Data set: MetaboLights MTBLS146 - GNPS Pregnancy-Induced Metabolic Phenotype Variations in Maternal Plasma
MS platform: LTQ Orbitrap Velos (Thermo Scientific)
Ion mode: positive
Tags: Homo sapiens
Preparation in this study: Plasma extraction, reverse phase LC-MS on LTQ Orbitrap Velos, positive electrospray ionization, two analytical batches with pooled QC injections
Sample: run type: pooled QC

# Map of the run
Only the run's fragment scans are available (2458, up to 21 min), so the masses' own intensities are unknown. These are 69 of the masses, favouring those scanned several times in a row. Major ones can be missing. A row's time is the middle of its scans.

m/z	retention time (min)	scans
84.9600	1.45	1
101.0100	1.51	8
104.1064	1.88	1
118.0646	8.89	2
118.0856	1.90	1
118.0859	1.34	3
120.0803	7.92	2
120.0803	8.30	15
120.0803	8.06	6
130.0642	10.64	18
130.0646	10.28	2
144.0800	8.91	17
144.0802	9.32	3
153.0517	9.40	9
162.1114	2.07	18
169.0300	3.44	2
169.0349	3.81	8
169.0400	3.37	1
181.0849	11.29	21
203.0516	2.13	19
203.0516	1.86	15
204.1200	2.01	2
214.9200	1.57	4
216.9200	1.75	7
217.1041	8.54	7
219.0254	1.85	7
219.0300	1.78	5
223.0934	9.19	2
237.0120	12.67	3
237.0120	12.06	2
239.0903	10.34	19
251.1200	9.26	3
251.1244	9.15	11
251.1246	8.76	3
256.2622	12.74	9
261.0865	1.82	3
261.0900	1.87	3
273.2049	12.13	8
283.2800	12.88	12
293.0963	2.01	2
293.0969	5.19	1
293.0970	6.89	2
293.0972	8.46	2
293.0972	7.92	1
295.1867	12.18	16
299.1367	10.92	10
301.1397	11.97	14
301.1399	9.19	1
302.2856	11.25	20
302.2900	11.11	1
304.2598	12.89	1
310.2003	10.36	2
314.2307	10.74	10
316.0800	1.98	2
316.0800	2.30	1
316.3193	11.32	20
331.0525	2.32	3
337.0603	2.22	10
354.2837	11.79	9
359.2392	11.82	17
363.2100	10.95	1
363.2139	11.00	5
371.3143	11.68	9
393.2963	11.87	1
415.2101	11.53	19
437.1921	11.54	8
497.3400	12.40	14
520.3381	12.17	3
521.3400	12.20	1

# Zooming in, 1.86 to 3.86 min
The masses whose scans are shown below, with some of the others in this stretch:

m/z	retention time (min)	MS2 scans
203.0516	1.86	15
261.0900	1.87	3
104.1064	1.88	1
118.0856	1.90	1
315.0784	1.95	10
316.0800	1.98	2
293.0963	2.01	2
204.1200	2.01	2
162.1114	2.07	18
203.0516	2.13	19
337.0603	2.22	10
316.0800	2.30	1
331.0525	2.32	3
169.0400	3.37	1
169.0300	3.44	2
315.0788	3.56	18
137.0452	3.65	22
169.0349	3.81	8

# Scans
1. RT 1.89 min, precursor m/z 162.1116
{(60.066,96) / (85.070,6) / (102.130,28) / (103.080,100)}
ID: Ion formula probably C7H16NO3+. This scan alone may not settle the call. Much of the strong signal is not assigned to this ion.

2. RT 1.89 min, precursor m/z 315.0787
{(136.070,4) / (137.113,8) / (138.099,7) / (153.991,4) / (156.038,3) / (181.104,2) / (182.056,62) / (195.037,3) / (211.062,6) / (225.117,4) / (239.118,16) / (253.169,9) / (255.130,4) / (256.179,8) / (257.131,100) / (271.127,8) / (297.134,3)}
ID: Ion formula probably C10H16N2NaO8+. This scan alone may not settle the call. Much of the strong signal is not assigned to this ion.

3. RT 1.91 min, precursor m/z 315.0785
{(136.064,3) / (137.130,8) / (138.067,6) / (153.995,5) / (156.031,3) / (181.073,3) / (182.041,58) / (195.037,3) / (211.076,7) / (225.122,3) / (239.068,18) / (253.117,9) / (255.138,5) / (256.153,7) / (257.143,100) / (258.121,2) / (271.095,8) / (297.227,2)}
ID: Ion formula probably C10H16N2NaO8+. This scan alone may not settle the call. Much of the strong signal is not assigned to this ion.

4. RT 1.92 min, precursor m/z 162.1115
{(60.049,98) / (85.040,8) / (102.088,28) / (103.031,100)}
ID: Composition C7H16NO3+; not identified further. This scan alone may not settle the call. Much of the strong signal is not assigned to this ion.

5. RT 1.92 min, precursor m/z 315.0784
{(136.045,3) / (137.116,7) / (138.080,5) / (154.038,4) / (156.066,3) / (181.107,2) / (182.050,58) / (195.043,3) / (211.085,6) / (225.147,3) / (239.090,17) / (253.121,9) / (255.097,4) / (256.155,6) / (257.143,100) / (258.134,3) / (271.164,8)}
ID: Composition C10H16N2NaO8+; not identified further. This scan alone may not settle the call. Much of the strong signal is not assigned to this ion.

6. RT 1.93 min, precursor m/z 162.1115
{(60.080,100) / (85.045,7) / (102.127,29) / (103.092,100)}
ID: Ion formula probably C7H16NO3+. This scan alone may not settle the call. Estimated probability 0.67.
Peak formulas, by exact mass:
60.080 C3H10N+ (C4H6O3 lost)

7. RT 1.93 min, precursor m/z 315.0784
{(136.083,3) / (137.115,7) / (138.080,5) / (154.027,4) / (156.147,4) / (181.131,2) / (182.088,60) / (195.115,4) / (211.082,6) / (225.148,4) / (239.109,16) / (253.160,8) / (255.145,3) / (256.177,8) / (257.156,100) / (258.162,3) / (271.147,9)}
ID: Composition C10H16N2NaO8+; not identified further. This scan alone may not settle the call. Much of the strong signal is not assigned to this ion.

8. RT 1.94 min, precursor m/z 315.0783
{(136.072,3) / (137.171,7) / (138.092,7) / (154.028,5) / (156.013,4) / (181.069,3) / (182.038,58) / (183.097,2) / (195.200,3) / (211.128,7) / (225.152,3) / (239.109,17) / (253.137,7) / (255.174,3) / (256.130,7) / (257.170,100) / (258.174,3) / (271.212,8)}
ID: Ion formula probably C10H16N2NaO8+. This scan alone may not settle the call. Much of the strong signal is not assigned to this ion.

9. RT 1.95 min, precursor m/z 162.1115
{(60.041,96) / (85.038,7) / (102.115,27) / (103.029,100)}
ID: Ion formula probably C7H16NO3+. This scan alone may not settle the call. Much of the strong signal is not assigned to this ion.

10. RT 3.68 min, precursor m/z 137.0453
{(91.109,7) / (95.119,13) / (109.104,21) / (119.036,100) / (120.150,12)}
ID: Ion formula probably C5H5N4O+. Estimated probability 0.66.
Peak formulas, by exact mass:
119.036 C5H3N4+ (H2O lost)

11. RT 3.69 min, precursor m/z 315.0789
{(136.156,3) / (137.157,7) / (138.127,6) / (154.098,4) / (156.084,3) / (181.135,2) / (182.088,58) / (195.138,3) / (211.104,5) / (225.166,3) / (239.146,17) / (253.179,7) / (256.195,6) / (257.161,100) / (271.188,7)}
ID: Ion formula probably C10H16N2NaO8+. This scan alone may not settle the call. Much of the strong signal is not assigned to this ion.

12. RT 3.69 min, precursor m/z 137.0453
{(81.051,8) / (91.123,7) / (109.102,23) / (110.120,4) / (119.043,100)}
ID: Ion formula probably C5H5N4O+. This scan alone may not settle the call. Much of the strong signal is not assigned to this ion.

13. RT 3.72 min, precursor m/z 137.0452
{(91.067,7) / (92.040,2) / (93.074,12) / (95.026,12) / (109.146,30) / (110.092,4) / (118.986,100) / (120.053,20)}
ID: Ion formula probably C5H5N4O+. This scan alone may not settle the call. Much of the strong signal is not assigned to this ion.

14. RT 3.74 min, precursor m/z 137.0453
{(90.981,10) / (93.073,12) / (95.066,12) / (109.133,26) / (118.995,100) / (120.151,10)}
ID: Ion formula probably C5H5N4O+. This scan alone may not settle the call. Much of the strong signal is not assigned to this ion.

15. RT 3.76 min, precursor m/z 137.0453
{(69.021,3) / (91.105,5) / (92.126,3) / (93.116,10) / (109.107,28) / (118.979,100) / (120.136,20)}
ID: Ion formula probably C5H5N4O+. This scan alone may not settle the call. Much of the strong signal is not assigned to this ion.

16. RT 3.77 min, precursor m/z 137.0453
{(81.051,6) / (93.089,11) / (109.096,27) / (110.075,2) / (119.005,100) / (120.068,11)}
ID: Ion formula probably C5H5N4O+. This scan alone may not settle the call. Much of the strong signal is not assigned to this ion.

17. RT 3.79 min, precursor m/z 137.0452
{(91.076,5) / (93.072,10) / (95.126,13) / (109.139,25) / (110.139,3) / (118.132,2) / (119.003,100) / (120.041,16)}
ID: Ion formula probably C5H5N4O+. This scan alone may not settle the call. Much of the strong signal is not assigned to this ion.

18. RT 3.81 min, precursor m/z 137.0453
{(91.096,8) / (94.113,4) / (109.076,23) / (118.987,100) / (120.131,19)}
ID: Ion formula probably C4H9O5+. This scan alone may not settle the call. Much of the strong signal is not assigned to this ion.

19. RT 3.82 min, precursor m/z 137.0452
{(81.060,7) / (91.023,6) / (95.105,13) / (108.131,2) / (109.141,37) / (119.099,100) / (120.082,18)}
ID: Ion formula probably C5H5N4O+. This scan alone may not settle the call. Much of the strong signal is not assigned to this ion.

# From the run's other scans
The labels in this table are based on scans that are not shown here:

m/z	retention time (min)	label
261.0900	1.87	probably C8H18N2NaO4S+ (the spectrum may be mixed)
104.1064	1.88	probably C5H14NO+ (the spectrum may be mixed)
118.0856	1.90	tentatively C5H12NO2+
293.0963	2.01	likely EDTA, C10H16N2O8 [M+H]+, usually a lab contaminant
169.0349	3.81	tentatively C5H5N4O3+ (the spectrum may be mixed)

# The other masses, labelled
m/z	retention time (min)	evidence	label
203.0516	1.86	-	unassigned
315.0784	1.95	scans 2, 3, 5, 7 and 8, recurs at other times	tentatively C10H16N2NaO8+ (the spectrum may be mixed) (perhaps background, or a peak's tail)
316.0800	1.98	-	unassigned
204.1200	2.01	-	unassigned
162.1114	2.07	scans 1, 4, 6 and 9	tentatively C7H16NO3+ (the spectrum may be mixed)
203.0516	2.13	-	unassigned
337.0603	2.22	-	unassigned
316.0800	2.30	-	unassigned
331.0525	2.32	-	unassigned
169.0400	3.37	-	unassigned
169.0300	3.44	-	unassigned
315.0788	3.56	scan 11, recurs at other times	tentatively C10H16N2NaO8+ (the spectrum may be mixed) (perhaps background, or a peak's tail)
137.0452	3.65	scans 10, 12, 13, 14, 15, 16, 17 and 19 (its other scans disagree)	tentatively C5H5N4O+